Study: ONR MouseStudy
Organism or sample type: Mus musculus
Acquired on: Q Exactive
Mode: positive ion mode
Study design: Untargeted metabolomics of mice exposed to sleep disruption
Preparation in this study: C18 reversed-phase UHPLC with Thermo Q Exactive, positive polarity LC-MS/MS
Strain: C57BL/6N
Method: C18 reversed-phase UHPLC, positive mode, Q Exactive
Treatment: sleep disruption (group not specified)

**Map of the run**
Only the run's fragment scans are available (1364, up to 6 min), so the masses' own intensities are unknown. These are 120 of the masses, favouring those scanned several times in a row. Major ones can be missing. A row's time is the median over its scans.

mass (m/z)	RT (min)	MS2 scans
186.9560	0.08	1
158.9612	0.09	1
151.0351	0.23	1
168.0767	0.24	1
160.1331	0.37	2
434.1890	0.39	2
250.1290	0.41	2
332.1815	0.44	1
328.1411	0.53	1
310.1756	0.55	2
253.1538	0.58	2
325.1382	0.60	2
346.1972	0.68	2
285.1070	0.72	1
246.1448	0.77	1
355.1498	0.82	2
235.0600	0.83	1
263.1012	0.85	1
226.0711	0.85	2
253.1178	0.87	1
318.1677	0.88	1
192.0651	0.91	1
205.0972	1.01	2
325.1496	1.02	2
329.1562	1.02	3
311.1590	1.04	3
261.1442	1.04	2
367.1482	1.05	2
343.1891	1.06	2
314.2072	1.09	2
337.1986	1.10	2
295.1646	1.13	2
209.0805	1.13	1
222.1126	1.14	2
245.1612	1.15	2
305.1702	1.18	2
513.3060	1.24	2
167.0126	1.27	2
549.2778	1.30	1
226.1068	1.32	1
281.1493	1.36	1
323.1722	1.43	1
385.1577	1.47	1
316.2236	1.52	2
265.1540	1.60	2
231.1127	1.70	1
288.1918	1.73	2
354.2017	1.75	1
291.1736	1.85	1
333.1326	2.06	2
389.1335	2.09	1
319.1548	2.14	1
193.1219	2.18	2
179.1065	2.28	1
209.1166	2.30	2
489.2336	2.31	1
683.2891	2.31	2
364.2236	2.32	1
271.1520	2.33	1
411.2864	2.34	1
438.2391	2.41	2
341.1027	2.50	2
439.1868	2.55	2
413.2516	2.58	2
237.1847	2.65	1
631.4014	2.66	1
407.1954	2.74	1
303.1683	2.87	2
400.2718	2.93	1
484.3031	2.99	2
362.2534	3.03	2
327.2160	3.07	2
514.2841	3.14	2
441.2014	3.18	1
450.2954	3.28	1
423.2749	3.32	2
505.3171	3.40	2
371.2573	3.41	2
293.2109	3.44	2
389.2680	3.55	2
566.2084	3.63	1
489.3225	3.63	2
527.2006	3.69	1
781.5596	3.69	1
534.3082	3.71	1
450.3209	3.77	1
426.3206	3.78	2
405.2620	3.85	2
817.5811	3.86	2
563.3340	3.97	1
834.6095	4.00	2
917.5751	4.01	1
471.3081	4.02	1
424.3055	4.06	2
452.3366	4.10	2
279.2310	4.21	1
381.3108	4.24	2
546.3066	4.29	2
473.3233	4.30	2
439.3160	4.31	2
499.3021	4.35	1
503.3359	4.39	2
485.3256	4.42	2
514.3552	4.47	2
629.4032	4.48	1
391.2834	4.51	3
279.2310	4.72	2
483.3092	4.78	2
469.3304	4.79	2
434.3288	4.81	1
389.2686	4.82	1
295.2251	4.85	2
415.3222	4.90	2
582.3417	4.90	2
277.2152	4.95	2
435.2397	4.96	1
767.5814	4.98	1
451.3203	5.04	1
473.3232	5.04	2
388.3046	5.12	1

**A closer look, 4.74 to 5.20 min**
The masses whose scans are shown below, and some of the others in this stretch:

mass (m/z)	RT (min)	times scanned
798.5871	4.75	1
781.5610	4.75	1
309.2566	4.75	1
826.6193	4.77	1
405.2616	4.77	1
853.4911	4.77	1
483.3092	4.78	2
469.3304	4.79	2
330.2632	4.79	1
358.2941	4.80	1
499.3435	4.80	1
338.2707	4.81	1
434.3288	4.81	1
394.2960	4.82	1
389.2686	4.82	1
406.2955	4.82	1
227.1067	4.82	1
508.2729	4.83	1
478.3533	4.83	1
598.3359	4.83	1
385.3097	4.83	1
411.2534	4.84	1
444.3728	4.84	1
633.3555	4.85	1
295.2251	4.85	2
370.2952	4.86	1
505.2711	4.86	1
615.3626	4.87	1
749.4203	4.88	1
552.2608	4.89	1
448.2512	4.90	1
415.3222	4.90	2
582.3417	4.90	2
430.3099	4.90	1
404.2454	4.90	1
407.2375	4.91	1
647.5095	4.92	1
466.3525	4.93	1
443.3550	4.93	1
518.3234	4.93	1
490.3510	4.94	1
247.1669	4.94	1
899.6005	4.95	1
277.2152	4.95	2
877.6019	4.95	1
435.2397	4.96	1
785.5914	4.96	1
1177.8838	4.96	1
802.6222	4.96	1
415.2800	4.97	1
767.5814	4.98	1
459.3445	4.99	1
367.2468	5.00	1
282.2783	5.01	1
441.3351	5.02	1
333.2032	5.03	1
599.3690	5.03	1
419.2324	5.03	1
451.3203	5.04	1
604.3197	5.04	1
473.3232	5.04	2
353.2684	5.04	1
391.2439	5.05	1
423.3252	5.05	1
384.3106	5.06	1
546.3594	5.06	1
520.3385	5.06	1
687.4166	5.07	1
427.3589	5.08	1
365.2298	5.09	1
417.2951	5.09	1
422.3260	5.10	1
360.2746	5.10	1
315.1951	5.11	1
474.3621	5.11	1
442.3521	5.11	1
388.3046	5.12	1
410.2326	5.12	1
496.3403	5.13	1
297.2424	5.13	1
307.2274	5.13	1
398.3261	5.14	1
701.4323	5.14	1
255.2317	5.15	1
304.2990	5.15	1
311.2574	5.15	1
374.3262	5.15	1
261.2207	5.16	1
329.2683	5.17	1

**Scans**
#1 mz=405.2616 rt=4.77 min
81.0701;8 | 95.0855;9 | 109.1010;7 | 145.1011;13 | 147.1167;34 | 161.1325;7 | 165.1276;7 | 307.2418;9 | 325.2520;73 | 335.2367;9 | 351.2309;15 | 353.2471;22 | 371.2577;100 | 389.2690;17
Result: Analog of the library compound (CC(CCC(=O)OCC#CCO)C1CCC2C3C(O)CC4CC(O)CCC4(C)C3CC(=O)C12C); mass difference -70.0419, -C4H6O. That gives C24H36O5 ([M+H]+). The link is tentative.
Peak formulas, by exact mass: 95.0855 C7H11+; 109.1010 C8H13+; 145.1011 C11H13+; 147.1167 C11H15+; 161.1325 C12H17+; 307.2418 C23H31+; 325.2520 C23H33O+; 351.2309 C24H31O2+

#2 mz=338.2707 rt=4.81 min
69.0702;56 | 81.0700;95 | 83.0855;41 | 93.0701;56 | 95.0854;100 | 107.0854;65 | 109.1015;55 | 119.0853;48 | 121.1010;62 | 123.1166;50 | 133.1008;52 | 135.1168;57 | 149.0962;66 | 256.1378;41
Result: Formula only (level 4): ion C20H36NO3+; adduct uncertain.
Peak formulas, by exact mass: 69.0702 C5H9+; 81.0700 C6H9+; 83.0855 C6H11+; 93.0701 C7H9+; 95.0854 C7H11+; 107.0854 C8H11+; 109.1015 C8H13+; 119.0853 C9H11+; 123.1166 C9H15+; 135.1168 C10H15+; 149.0962 C10H13O+

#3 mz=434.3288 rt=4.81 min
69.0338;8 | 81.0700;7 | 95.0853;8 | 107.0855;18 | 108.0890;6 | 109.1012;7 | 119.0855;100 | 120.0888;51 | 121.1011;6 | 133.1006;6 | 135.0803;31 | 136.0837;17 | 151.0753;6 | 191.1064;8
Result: The ion is C26H44NO4+. Confidence 0.93.
Peak formulas, by exact mass: 69.0338 C4H5O+; 81.0700 C6H9+; 95.0853 C7H11+; 107.0855 C8H11+; 109.1012 C8H13+; 119.0855 C9H11+; 135.0803 C9H11O+; 151.0753 C9H11O2+; 191.1064 C12H15O2+

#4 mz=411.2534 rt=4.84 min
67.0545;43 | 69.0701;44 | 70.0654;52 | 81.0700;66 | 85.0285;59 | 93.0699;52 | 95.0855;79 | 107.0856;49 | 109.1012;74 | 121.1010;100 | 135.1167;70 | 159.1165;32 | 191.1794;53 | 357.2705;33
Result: By mass alone: 159.1165 C12H15+, 135.1167 C10H15+, 109.1012 C8H13+, 107.0856 C8H11+, 95.0855 C7H11+, 93.0699 C7H9+, 85.0285 C4H5O2+, 81.0700 C6H9+, 70.0654 C4H8N+, 69.0701 C5H9+, 67.0545 C5H7+. Possible markers: 70.0654 (proline immonium). No formula scored well. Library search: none.

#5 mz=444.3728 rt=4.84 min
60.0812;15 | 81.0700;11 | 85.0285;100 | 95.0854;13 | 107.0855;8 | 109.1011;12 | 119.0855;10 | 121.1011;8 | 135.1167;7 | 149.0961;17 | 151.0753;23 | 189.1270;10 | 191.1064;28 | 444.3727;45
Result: By mass alone: 135.1167 C10H15+, 119.0855 C9H11+, 109.1011 C8H13+, 107.0855 C8H11+, 95.0854 C7H11+, 85.0285 C4H5O2+, 81.0700 C6H9+, 60.0812 C3H10N+. Possible markers: 85.0285 (the acylcarnitine marker). No formula scored well. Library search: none.

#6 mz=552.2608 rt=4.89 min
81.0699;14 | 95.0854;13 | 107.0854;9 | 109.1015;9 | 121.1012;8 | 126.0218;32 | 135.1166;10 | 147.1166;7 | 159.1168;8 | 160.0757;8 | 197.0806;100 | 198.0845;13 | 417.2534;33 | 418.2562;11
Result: By mass alone: 159.1168 C12H15+, 147.1166 C11H15+, 135.1166 C10H15+, 109.1015 C8H13+, 107.0854 C8H11+, 95.0854 C7H11+, 81.0699 C6H9+. No formula scored well. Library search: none.

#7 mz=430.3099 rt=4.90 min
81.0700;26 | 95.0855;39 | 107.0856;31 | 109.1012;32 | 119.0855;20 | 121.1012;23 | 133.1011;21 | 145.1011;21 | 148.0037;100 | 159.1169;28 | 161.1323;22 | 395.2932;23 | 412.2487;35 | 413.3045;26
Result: By mass alone: 161.1323 C12H17+, 159.1169 C12H15+, 145.1011 C11H13+, 119.0855 C9H11+, 109.1012 C8H13+, 107.0856 C8H11+, 95.0855 C7H11+, 81.0700 C6H9+. No formula scored well. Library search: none.

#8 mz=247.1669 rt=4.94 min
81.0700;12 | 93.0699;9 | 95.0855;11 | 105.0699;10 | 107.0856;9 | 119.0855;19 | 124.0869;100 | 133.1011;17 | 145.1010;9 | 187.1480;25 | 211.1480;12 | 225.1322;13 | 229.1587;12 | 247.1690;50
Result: The ion is C16H23O2+. Confidence 1.00.
Peak formulas, by exact mass: 81.0700 C6H9+; 93.0699 C7H9+; 95.0855 C7H11+; 105.0699 C8H9+; 107.0856 C8H11+; 119.0855 C9H11+; 145.1010 C11H13+; 187.1480 C14H19+; 211.1480 C16H19+; 229.1587 C16H21O+; 247.1690 C16H23O2+ precursor

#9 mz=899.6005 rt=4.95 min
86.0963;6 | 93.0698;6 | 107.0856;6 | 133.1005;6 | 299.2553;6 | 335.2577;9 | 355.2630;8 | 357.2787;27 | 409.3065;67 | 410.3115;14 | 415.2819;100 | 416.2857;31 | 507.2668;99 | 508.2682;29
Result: By mass alone: 107.0856 C8H11+, 93.0698 C7H9+, 86.0963 C5H12N+. No formula scored well. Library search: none.

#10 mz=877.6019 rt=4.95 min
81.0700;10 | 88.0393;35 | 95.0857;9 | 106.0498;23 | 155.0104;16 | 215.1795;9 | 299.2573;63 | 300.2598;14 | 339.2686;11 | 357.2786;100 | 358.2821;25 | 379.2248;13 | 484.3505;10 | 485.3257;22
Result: By mass alone: 106.0498 C3H8NO3+, 95.0857 C7H11+, 88.0393 C3H6NO2+, 81.0700 C6H9+. No formula scored well. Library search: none.

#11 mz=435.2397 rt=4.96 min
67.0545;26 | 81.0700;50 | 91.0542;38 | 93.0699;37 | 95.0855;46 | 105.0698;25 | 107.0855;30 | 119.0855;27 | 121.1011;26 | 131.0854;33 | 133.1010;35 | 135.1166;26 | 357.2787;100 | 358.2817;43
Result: By mass alone: 135.1166 C10H15+, 131.0854 C10H11+, 119.0855 C9H11+, 107.0855 C8H11+, 105.0698 C8H9+, 95.0855 C7H11+, 93.0699 C7H9+, 91.0542 C7H7+, 81.0700 C6H9+, 67.0545 C5H7+. Possible markers: 91.0542 (benzyl or tropylium). No formula scored well. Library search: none.

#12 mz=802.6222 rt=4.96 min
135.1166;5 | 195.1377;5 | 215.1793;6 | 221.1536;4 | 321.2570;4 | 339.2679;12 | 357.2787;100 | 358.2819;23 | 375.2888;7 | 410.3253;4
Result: Best ion formula, uncertain: C48H84NO8+. Another ion of the same compound would help confirm this. Confidence 0.87.
Peak formulas, by exact mass: 135.1166 C10H15+; 195.1377 C12H19O2+; 215.1793 C16H23+; 221.1536 C14H21O2+; 321.2570 C24H33+; 339.2679 C24H35O+; 357.2787 C24H37O2+; 375.2888 C24H39O3+; 410.3253 C24H44NO4+

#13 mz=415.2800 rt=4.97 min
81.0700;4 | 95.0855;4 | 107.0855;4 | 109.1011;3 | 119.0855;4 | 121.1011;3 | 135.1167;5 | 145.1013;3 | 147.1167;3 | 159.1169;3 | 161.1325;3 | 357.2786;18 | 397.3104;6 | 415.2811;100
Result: Likely ChenoDeoxyCholic acid, CC(CCC(=O)O)C1CCC2C3C(O)CC4CC(O)CCC4(C)C3CCC12C or a close isomer (C24H40O4, [M+Na]+). Confidence 0.84.
Peak formulas, by exact mass: 81.0700 C6H9+; 95.0855 C7H11+; 107.0855 C8H11+; 109.1011 C8H13+; 119.0855 C9H11+; 135.1167 C10H15+; 145.1013 C11H13+; 147.1167 C11H15+; 159.1169 C12H15+; 161.1325 C12H17+; 357.2786 C24H37O2+; 415.2811 C24H40NaO4+ precursor

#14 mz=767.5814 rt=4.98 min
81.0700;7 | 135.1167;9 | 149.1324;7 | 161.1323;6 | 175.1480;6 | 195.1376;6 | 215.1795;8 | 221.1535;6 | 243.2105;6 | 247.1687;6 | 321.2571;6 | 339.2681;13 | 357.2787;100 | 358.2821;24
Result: [M+H]+ of C48H78O7; a weak lead is CC(CCC(=O)OC1CCC2(C)C(CCC3C2CC(O)C2(C)C(C(C)CCC(=O)O)CCC32)C1)C1CCC2C3CCC4CC(O)CCC4(C)C3CC(O)C12C or something close to it. Confidence 0.51.
Peak formulas, by exact mass: 81.0700 C6H9+; 135.1167 C10H15+; 149.1324 C11H17+; 161.1323 C12H17+; 175.1480 C13H19+; 195.1376 C12H19O2+; 215.1795 C16H23+; 221.1535 C14H21O2+; 243.2105 C18H27+; 247.1687 C16H23O2+; 321.2571 C24H33+; 339.2681 C24H35O+; 357.2787 C24H37O2+

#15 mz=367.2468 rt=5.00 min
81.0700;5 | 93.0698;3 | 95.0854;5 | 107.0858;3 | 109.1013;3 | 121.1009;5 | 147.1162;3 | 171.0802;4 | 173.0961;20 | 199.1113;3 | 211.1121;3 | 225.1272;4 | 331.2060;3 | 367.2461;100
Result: Likely formula C21H34O5 ([M+H]+, ion C21H35O5+). A better scan would help confirm this. Confidence 0.78.
Peak formulas, by exact mass: 81.0700 C6H9+; 93.0698 C7H9+; 95.0854 C7H11+; 107.0858 C8H11+; 109.1013 C8H13+; 147.1162 C11H15+; 171.0802 C12H11O+; 173.0961 C12H13O+; 199.1113 C14H15O+; 367.2461 C21H35O5+ precursor

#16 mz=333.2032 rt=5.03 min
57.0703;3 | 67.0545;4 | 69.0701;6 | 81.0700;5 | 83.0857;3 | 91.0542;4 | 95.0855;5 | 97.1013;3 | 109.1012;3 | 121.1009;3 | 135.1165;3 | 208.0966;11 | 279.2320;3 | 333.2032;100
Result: Best ion formula, uncertain: C18H30NaO4+. Confidence 0.59.
Peak formulas, by exact mass: 57.0703 C4H9+; 67.0545 C5H7+; 69.0701 C5H9+; 81.0700 C6H9+; 83.0857 C6H11+; 91.0542 C7H7+; 95.0855 C7H11+; 97.1013 C7H13+; 109.1012 C8H13+; 135.1165 C10H15+; 333.2032 C18H30NaO4+ precursor

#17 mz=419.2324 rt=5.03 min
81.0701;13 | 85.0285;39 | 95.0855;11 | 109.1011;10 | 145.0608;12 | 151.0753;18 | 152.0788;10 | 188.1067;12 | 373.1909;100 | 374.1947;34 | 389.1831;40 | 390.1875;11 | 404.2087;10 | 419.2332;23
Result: Best ion formula, uncertain: C26H31N2O3+. Confidence 0.50.
Peak formulas, by exact mass: 81.0701 C6H9+; 85.0285 C4H5O2+; 95.0855 C7H11+; 109.1011 C8H13+; 145.0608 C5H9N2O3+; 151.0753 C9H11O2+; 188.1067 C12H14NO+; 373.1909 C24H25N2O2+; 419.2332 C26H31N2O3+ precursor

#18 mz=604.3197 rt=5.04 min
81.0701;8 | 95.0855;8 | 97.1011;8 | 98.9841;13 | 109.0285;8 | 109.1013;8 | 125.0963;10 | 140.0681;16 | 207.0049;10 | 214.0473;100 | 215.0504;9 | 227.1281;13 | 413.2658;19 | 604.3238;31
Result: Best ion formula, uncertain: C34H47NNaO7+. A better scan would help confirm this. Confidence 0.68.
Structure candidates for C34H47NO7 [M+Na]+, most likely first: 12% CC(CCC(=O)O)C1CCC2C3C(O)CC4CC(OC(=O)CC5C(=O)Nc6ccccc65)CCC4(C)C3CC(O)C12C (in silico); 88% none of these
Peak formulas, by exact mass: 81.0701 C6H9+; 95.0855 C7H11+; 97.1011 C7H13+; 109.0285 C6H5O2+; 109.1013 C8H13+; 125.0963 C8H13O+; 140.0681 C5H11NNaO2+; 214.0473 C10H9NNaO3+; 227.1281 C12H19O4+; 604.3238 C34H47NNaO7+ precursor

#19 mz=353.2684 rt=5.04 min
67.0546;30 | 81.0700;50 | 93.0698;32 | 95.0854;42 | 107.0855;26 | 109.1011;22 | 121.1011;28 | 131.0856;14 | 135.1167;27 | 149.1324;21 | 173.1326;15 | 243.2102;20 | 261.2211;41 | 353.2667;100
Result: Tentatively the lipid MG 18:3 (C21H36O4, [M+H]+). Confidence 0.57.
Peak formulas, by exact mass: 67.0546 C5H7+; 81.0700 C6H9+; 93.0698 C7H9+; 95.0854 C7H11+; 107.0855 C8H11+; 109.1011 C8H13+; 131.0856 C10H11+; 135.1167 C10H15+; 149.1324 C11H17+; 173.1326 C13H17+; 243.2102 C18H27+; 261.2211 C18H29O+; 353.2667 C21H37O4+ precursor

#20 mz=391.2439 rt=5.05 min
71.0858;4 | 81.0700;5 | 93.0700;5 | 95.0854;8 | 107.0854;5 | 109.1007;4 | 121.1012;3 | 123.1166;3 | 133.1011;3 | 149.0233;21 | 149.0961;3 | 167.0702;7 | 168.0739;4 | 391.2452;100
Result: Likely formula C21H36O5 ([M+Na]+, ion C21H36NaO5+). A better scan would help confirm this. Confidence 0.88.
Peak formulas, by exact mass: 71.0858 C5H11+; 81.0700 C6H9+; 93.0700 C7H9+; 95.0854 C7H11+; 107.0854 C8H11+; 109.1007 C8H13+; 123.1166 C9H15+; 149.0233 C8H5O3+; 149.0961 C10H13O+; 167.0702 C9H11O3+; 391.2452 C21H36NaO5+ precursor

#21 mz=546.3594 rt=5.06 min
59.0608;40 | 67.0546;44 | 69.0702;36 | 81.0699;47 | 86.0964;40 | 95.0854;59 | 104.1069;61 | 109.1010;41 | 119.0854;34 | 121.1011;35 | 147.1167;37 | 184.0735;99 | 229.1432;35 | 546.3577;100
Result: By mass alone: 147.1167 C11H15+, 119.0854 C9H11+, 109.1010 C8H13+, 104.1069 C5H14NO+, 95.0854 C7H11+, 86.0964 C5H12N+, 81.0699 C6H9+, 69.0702 C5H9+, 67.0546 C5H7+, 59.0608 C2H7N2+. Possible markers: 104.1069 (choline). No formula scored well. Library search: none.

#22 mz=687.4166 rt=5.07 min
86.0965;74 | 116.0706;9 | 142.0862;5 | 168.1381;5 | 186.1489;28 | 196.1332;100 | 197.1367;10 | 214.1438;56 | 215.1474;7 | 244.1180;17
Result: Likely formula C33H55N3O11 ([M+NH4]+, ion C33H59N4O11+). Confidence 0.94. Likely class: Peptidomimetics.
Structure candidates for C33H55N3O11 [M+NH4]+, most likely first: 20% CC(C)C1OC(=O)C(C(C)C)N(C)C(=O)C(C(C)C)OC(=O)C(C(C)C(=O)O)N(C)C(=O)C(C(C)C)OC(=O)C(C(C)C)N(C)C1=O (in silico); 3% CC(C)C1OC(=O)C(C(C)C)N(C)C(=O)C(C(C)C)OC(=O)C(C(C)C)N(C)C(=O)C(C(C)C(=O)O)OC(=O)C(C(C)C)N(C)C1=O (in silico); 77% none of these
Peak formulas, by exact mass: 86.0965 C5H12N+; 116.0706 C5H10NO2+; 142.0862 C7H12NO2+; 168.1381 C10H18NO+; 186.1489 C10H20NO2+; 196.1332 C11H18NO2+; 214.1438 C11H20NO3+; 244.1180 C11H18NO5+

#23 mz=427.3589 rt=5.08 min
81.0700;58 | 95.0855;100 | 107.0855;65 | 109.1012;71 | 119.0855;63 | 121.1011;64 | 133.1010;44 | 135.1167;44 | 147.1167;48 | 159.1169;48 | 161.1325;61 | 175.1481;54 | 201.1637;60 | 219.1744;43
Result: Level 3: related to the [M+H]+ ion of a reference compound, CC(=CCCC(C)C1CCC2(C)C3=CCC4C(C)(C)C(=O)CCC4(C)C3CCC12C)C(=O)O, with -CO (-27.9949 Da). So [M+H]+ of C29H46O2. The link is tentative.
Peak formulas, by exact mass: 81.0700 C6H9+; 95.0855 C7H11+; 107.0855 C8H11+; 109.1012 C8H13+; 119.0855 C9H11+; 135.1167 C10H15+; 147.1167 C11H15+; 159.1169 C12H15+; 161.1325 C12H17+; 175.1481 C13H19+; 201.1637 C15H21+; 219.1744 C15H23O+

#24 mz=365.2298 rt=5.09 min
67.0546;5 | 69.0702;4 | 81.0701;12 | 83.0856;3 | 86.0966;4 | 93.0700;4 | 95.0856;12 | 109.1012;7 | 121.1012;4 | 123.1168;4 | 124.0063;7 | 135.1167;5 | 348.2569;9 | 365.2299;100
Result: By mass alone: 135.1167 C10H15+, 123.1168 C9H15+, 109.1012 C8H13+, 95.0856 C7H11+, 93.0700 C7H9+, 86.0966 C5H12N+, 83.0856 C6H11+, 81.0701 C6H9+, 69.0702 C5H9+, 67.0546 C5H7+. Possible markers: 86.0966 (leucine or isoleucine immonium). No formula scored well. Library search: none.

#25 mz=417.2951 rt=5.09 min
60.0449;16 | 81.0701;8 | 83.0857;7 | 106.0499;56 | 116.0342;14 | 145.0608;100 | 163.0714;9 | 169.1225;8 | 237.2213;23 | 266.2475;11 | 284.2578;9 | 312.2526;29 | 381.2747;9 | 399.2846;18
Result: Likely formula C21H40N2O6 ([M+H]+, ion C21H41N2O6+). Confidence 1.00.
Structure candidates for C21H40N2O6 [M+H]+, most likely first: 15% CCCCCCCCCCCCCC(O)CC(=O)NCC(=O)NC(CO)C(=O)O (in silico); 6% CC(C)CCCCCCCCCCC(O)CC(=O)NCC(=O)NC(CO)C(=O)O (in silico); 79% none of these
Peak formulas, by exact mass: 60.0449 C2H6NO+; 81.0701 C6H9+; 83.0857 C6H11+; 106.0499 C3H8NO3+; 116.0342 C4H6NO3+; 145.0608 C5H9N2O3+; 163.0714 C5H11N2O4+; 169.1225 C10H17O2+; 237.2213 C16H29O+; 266.2475 C17H32NO+; 284.2578 C17H34NO2+; 312.2526 C18H34NO3+; 381.2747 C21H37N2O4+; 399.2846 C21H39N2O5+

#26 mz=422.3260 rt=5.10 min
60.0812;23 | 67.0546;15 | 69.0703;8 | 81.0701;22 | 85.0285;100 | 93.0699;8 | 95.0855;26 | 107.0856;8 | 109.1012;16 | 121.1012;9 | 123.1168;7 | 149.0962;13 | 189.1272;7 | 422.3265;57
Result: The ion is C25H44NO4+. Confidence 1.00.
Peak formulas, by exact mass: 60.0812 C3H10N+; 67.0546 C5H7+; 69.0703 C5H9+; 81.0701 C6H9+; 85.0285 C4H5O2+; 93.0699 C7H9+; 95.0855 C7H11+; 107.0856 C8H11+; 109.1012 C8H13+; 123.1168 C9H15+; 149.0962 C10H13O+; 189.1272 C13H17O+; 422.3265 C25H44NO4+ precursor

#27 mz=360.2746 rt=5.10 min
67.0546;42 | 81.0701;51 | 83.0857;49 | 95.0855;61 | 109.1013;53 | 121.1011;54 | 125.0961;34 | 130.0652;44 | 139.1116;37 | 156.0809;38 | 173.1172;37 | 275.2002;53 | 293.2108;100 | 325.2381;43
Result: The ion is C19H38NO5+. Confidence 1.00.
Peak formulas, by exact mass: 67.0546 C5H7+; 81.0701 C6H9+; 83.0857 C6H11+; 95.0855 C7H11+; 109.1013 C8H13+; 125.0961 C8H13O+; 139.1116 C9H15O+; 156.0809 C11H10N+; 173.1172 C9H17O3+; 275.2002 C18H27O2+; 293.2108 C18H29O3+; 325.2381 C19H33O4+

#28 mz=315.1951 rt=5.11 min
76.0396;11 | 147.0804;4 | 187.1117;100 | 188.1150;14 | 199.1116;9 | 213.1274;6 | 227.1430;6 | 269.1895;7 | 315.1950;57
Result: 1,4a-dimethyl-9-oxo-7-propan-2-yl-3,4,10,10a-tetrahydro-2H-phenanthrene-1-carboxylic acid, C20H26O3, [M+H]+, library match (level 2). SMILES CC(C)c1ccc2c(c1)C(=O)CC1C(C)(C(=O)O)CCCC21C.
Peak formulas, by exact mass: 147.0804 C10H11O+; 187.1117 C13H15O+; 199.1116 C14H15O+; 213.1274 C15H17O+; 227.1430 C16H19O+; 269.1895 C19H25O+; 315.1950 C20H27O3+ precursor

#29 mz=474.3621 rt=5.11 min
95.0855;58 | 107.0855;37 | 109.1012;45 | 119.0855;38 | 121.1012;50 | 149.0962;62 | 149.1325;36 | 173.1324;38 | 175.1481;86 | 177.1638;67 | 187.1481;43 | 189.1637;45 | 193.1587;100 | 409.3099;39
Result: By mass alone: 173.1324 C13H17+, 149.1325 C11H17+, 119.0855 C9H11+, 109.1012 C8H13+, 107.0855 C8H11+, 95.0855 C7H11+. Candidate ion formulas, none certain: C26H52NO4S+, score 0.08. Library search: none.

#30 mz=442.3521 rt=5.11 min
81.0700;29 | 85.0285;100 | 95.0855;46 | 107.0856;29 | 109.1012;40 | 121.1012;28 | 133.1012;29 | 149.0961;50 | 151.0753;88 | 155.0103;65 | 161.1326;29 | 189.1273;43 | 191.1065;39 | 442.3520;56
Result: Lipid: CAR 18:1;O (C25H47NO5, [M+H]+).
Peak formulas, by exact mass: 81.0700 C6H9+; 85.0285 C4H5O2+; 95.0855 C7H11+; 107.0856 C8H11+; 109.1012 C8H13+; 149.0961 C10H13O+; 151.0753 C9H11O2+; 161.1326 C12H17+; 189.1273 C13H17O+; 191.1065 C12H15O2+; 442.3520 C25H48NO5+ precursor

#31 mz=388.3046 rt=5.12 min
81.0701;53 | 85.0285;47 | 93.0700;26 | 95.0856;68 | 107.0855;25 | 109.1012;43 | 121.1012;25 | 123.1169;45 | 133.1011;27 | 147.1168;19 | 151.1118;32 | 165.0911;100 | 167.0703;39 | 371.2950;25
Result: Candidate ion formulas, none certain: C21H42NO5+, score 0.51. Assuming C21H42NO5+: fragment formulas: 167.0703 C9H11O3+, 165.0911 C10H13O2+, 151.1118 C10H15O+, 147.1168 C11H15+, 123.1169 C9H15+, 109.1012 C8H13+, 107.0855 C8H11+, 95.0856 C7H11+, 93.0700 C7H9+, 85.0285 C4H5O2+, 81.0701 C6H9+. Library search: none.

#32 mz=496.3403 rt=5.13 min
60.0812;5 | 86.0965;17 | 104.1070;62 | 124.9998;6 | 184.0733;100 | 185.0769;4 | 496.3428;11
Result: Fragments are those of a lysophosphatidylcholine. Mass fits LPC 16:0, C24H50NO7P, as [M+H]+.
Peak formulas, by exact mass: 60.0812 C3H10N+; 86.0965 C5H12N+; 104.1070 C5H14NO+; 124.9998 C2H6O4P+; 184.0733 C5H15NO4P+; 496.3428 C24H51NO7P+ precursor

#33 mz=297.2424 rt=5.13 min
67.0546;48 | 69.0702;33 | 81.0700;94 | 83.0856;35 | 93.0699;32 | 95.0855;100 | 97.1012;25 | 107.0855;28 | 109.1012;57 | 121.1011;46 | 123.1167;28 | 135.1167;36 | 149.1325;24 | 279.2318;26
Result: Tentatively the lipid FA 18:1;O2 (C18H34O4, [M+H-H2O]+). Confidence 0.55.
Peak formulas, by exact mass: 67.0546 C5H7+; 69.0702 C5H9+; 81.0700 C6H9+; 83.0856 C6H11+; 93.0699 C7H9+; 95.0855 C7H11+; 97.1012 C7H13+; 107.0855 C8H11+; 109.1012 C8H13+; 123.1167 C9H15+; 135.1167 C10H15+; 149.1325 C11H17+; 279.2318 C18H31O2+

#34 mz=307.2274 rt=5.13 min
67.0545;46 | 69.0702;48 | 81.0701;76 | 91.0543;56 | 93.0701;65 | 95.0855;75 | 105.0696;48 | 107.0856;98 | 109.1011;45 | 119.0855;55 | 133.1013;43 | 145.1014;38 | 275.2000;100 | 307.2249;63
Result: Best ion formula, uncertain: C19H31O3+. Confidence 0.80.
Peak formulas, by exact mass: 67.0545 C5H7+; 69.0702 C5H9+; 81.0701 C6H9+; 91.0543 C7H7+; 93.0701 C7H9+; 95.0855 C7H11+; 105.0696 C8H9+; 107.0856 C8H11+; 109.1011 C8H13+; 119.0855 C9H11+; 145.1014 C11H13+; 275.2000 C18H27O2+; 307.2249 C19H31O3+ precursor

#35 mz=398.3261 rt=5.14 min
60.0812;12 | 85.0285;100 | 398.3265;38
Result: CAR 16:1, C23H43NO4, [M+H]+; acylcarnitine by its class-specific fragments. The chain is known only by its carbons and double bonds.
Peak formulas, by exact mass: 60.0812 C3H10N+; 85.0285 C4H5O2+; 398.3265 C23H44NO4+ precursor

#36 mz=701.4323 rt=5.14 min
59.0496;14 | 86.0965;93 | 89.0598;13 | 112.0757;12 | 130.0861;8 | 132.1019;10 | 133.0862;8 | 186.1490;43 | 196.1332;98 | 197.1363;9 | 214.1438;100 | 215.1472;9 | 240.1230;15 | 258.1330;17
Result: Likely formula C34H57N3O11 ([M+NH4]+, ion C34H61N4O11+). Confidence 0.94.
Structure candidates for C34H57N3O11 [M+NH4]+, most likely first: 6% CCC(C(=O)O)C1C(=O)OC(C(C)C)C(=O)N(C)C(C(C)C)C(=O)OC(C(C)C)C(=O)N(C)C(C(C)C)C(=O)OC(C(C)C)C(=O)N1C (in silico); 4% CC(C)C1OC(=O)C(C(C)C)N(C)C(=O)C(C(C)C)OC(=O)C(C(C)CC(=O)O)N(C)C(=O)C(C(C)C)OC(=O)C(C(C)C)N(C)C1=O (in silico); 3% CCC(C(=O)O)C1OC(=O)C(C(C)C)N(C)C(=O)C(C(C)C)OC(=O)C(C(C)C)N(C)C(=O)C(C(C)C)OC(=O)C(C(C)C)N(C)C1=O (in silico); 87% none of these
Peak formulas, by exact mass: 59.0496 C3H7O+; 86.0965 C5H12N+; 89.0598 C4H9O2+; 112.0757 C6H10NO+; 130.0861 C6H12NO2+; 132.1019 C6H14NO2+; 186.1490 C10H20NO2+; 196.1332 C11H18NO2+; 214.1438 C11H20NO3+; 240.1230 C12H18NO4+; 258.1330 C12H20NO5+

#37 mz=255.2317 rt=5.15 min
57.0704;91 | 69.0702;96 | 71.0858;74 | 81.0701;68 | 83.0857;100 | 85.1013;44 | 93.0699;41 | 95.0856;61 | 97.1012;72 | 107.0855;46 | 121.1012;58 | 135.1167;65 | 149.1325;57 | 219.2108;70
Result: The ion is C16H31O2+. Confidence 1.00.
Peak formulas, by exact mass: 57.0704 C4H9+; 69.0702 C5H9+; 71.0858 C5H11+; 81.0701 C6H9+; 83.0857 C6H11+; 85.1013 C6H13+; 93.0699 C7H9+; 95.0856 C7H11+; 97.1012 C7H13+; 107.0855 C8H11+; 135.1167 C10H15+; 219.2108 C16H27+

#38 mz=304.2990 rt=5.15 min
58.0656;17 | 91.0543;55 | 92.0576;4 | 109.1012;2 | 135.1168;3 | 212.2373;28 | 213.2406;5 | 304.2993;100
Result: [M]+ of C21H38N: Benzododecinium, CCCCCCCCCCCC[N+](C)(C)Cc1ccccc1, or an isomer much like it. Confidence 0.93.
Peak formulas, by exact mass: 58.0656 C3H8N+; 91.0543 C7H7+; 109.1012 C8H13+; 135.1168 C10H15+; 212.2373 C14H30N+; 304.2993 C21H38N+ precursor

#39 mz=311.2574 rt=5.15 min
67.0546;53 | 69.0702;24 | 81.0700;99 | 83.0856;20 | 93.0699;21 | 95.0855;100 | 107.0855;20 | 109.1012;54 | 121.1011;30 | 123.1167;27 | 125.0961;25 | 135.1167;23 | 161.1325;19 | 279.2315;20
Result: The ion is C19H35O3+. Confidence 1.00. Likely class: Fatty Acyls.
Peak formulas, by exact mass: 67.0546 C5H7+; 69.0702 C5H9+; 81.0700 C6H9+; 83.0856 C6H11+; 93.0699 C7H9+; 95.0855 C7H11+; 107.0855 C8H11+; 109.1012 C8H13+; 123.1167 C9H15+; 125.0961 C8H13O+; 135.1167 C10H15+; 161.1325 C12H17+; 279.2315 C18H31O2+

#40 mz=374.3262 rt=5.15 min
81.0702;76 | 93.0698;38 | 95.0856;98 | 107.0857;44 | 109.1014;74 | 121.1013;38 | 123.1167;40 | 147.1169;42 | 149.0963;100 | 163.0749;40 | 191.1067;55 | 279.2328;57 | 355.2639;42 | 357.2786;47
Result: Likely formula C21H40O4 ([M+NH4]+, ion C21H44NO4+). Confidence 0.86.
Peak formulas, by exact mass: 81.0702 C6H9+; 93.0698 C7H9+; 95.0856 C7H11+; 107.0857 C8H11+; 109.1014 C8H13+; 123.1167 C9H15+; 147.1169 C11H15+; 149.0963 C10H13O+; 279.2328 C18H31O2+

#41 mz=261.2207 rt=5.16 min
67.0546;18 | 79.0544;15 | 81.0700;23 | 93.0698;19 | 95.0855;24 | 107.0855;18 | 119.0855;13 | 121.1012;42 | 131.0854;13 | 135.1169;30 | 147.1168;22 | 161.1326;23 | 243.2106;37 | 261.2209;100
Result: The ion is C18H29O+. Confidence 1.00. Likely class: Fatty Acyls.
Peak formulas, by exact mass: 67.0546 C5H7+; 79.0544 C6H7+; 81.0700 C6H9+; 93.0698 C7H9+; 95.0855 C7H11+; 107.0855 C8H11+; 119.0855 C9H11+; 131.0854 C10H11+; 135.1169 C10H15+; 147.1168 C11H15+; 161.1326 C12H17+; 243.2106 C18H27+; 261.2209 C18H29O+ precursor

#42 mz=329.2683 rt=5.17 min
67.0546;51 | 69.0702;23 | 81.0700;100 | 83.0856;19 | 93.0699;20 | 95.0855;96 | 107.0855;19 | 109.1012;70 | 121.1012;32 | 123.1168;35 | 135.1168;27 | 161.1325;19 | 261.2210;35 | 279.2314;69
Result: Likely formula C19H36O4 ([M+H]+, ion C19H37O4+). Confidence 0.86.
Peak formulas, by exact mass: 67.0546 C5H7+; 69.0702 C5H9+; 81.0700 C6H9+; 83.0856 C6H11+; 93.0699 C7H9+; 95.0855 C7H11+; 107.0855 C8H11+; 109.1012 C8H13+; 123.1168 C9H15+; 135.1168 C10H15+; 161.1325 C12H17+; 261.2210 C18H29O+; 279.2314 C18H31O2+

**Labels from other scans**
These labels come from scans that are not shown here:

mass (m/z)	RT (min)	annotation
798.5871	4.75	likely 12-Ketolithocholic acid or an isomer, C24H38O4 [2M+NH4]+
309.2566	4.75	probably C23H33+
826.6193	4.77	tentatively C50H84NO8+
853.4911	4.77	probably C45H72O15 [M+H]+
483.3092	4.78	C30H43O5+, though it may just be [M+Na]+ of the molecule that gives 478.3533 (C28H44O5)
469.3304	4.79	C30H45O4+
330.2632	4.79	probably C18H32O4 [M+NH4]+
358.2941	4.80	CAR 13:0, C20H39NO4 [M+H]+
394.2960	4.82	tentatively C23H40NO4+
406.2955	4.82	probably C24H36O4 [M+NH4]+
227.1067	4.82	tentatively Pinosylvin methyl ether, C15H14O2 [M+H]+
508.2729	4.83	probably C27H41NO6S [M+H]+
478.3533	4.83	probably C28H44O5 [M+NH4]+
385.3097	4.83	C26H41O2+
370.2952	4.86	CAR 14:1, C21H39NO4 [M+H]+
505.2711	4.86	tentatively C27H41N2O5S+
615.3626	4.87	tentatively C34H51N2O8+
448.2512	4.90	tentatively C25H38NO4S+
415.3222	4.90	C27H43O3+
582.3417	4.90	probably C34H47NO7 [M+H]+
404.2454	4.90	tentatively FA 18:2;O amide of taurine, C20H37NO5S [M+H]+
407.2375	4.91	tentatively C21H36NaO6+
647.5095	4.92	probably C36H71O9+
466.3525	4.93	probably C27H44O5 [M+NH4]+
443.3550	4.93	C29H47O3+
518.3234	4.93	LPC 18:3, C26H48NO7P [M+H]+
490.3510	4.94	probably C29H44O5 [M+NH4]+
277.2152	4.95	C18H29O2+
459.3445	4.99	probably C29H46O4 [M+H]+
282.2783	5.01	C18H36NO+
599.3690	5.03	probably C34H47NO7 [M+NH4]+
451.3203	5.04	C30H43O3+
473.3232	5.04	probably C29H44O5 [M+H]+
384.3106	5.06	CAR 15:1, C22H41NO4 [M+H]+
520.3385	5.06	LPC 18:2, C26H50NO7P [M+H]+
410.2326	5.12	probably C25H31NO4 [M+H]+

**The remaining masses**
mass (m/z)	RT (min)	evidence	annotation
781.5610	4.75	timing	probably [2M+H]+ of the molecule that gives 798.5871 (likely 12-Ketolithocholic acid or an isomer)
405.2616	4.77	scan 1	probably C24H36O5 [M+H]+
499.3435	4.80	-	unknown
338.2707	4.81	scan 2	C20H36NO3+
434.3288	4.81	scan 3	C26H44NO4+
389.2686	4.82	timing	probably [M+H]+ of the molecule that gives 406.2955 (C24H36O4)
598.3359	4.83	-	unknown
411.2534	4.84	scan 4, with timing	probably [M+Na]+ of the molecule that gives 406.2955 (C24H36O4)
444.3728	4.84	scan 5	unknown
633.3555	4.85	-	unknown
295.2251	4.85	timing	probably [M+H-H2O]+ of the molecule that gives 330.2632 (C18H32O4)
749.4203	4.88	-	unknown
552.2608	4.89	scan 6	unknown
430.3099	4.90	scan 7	unknown
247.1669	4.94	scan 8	C16H23O2+
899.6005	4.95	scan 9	unknown
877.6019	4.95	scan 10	unknown
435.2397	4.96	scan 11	unknown
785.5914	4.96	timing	probably [2M+H]+ of the molecule that gives 415.2800 (likely ChenoDeoxyCholic acid or an isomer)
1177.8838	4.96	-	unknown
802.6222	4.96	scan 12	tentatively C48H84NO8+
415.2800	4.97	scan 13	likely ChenoDeoxyCholic acid or an isomer, C24H40O4 [M+Na]+
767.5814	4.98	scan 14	tentatively CC(CCC(=O)OC1CCC2(C)C(CCC3C2CC(O)C2(C)C(C(C)CCC(=O)O)CCC32)C1)C1CCC2C3CCC4CC(O)CCC4(C)C3CC(O)C12C or an isomer, C48H78O7 [M+H]+
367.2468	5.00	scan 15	probably C21H34O5 [M+H]+
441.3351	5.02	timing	probably [M+H-H2O]+ of the molecule that gives 459.3445 (C29H46O4)
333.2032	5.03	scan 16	tentatively C18H30NaO4+
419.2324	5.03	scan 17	tentatively C26H31N2O3+
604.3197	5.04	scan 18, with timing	probably [M+Na]+ of the molecule that gives 599.3690 (C34H47NO7)
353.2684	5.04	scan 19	tentatively MG 18:3, C21H36O4 [M+H]+
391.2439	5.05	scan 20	probably C21H36O5 [M+Na]+
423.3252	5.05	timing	probably [M+H-2H2O]+ of the molecule that gives 459.3445 (C29H46O4)
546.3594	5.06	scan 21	unknown
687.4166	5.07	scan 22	probably C33H55N3O11 [M+NH4]+
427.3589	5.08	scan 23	probably C29H46O2 [M+H]+
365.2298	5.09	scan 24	unknown
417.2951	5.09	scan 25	probably C21H40N2O6 [M+H]+
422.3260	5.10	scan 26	C25H44NO4+
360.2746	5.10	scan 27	C19H38NO5+
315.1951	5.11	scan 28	putatively 1,4a-dimethyl-9-oxo-7-propan-2-yl-3,4,10,10a-tetrahydro-2H-phenanthrene-1-carboxylic acid, C20H26O3 [M+H]+
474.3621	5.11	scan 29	unknown
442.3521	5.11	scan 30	CAR 18:1;O, C25H47NO5 [M+H]+
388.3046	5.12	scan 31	unknown
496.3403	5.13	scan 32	LPC 16:0, C24H50NO7P [M+H]+
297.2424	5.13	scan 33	tentatively FA 18:1;O2, C18H34O4 [M+H-H2O]+
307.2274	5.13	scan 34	tentatively C19H31O3+
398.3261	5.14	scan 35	CAR 16:1, C23H43NO4 [M+H]+
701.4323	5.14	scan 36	probably C34H57N3O11 [M+NH4]+
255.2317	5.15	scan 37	C16H31O2+
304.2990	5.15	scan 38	Benzododecinium or an isomer, C21H38N [M]+, usually a lab contaminant
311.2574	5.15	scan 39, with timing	probably [M+H-H2O]+ of the molecule that gives 329.2683 (C19H36O4)
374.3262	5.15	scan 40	probably C21H40O4 [M+NH4]+
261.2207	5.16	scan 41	C18H29O+
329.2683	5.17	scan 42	probably C19H36O4 [M+H]+

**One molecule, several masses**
- At 4.75 min, 2 masses probably come from one molecule, likely 12-Ketolithocholic acid or an isomer (C24H38O4): 798.5871 [2M+NH4]+ and 781.5610 [2M+H]+.
- At 4.79 min, 2 masses probably come from one molecule, C18H32O4: 330.2632 [M+NH4]+ and 295.2251 [M+H-H2O]+.
- At 4.82 min, 3 masses probably come from one molecule, C24H36O4: 406.2955 [M+NH4]+, 389.2686 [M+H]+ and 411.2534 [M+Na]+.
- At 4.97 min, 2 masses probably come from one molecule, likely ChenoDeoxyCholic acid or an isomer (C24H40O4): 415.2800 [M+Na]+ and 785.5914 [2M+H]+.
- At 4.99 min, 3 masses probably come from one molecule, C29H46O4: 459.3445 [M+H]+, 441.3351 [M+H-H2O]+ and 423.3252 [M+H-2H2O]+.
- At 5.03 min, 2 masses probably come from one molecule, C34H47NO7: 599.3690 [M+NH4]+ and 604.3197 [M+Na]+.
- At 5.17 min, 2 masses probably come from one molecule, C19H36O4: 329.2683 [M+H]+ and 311.2574 [M+H-H2O]+.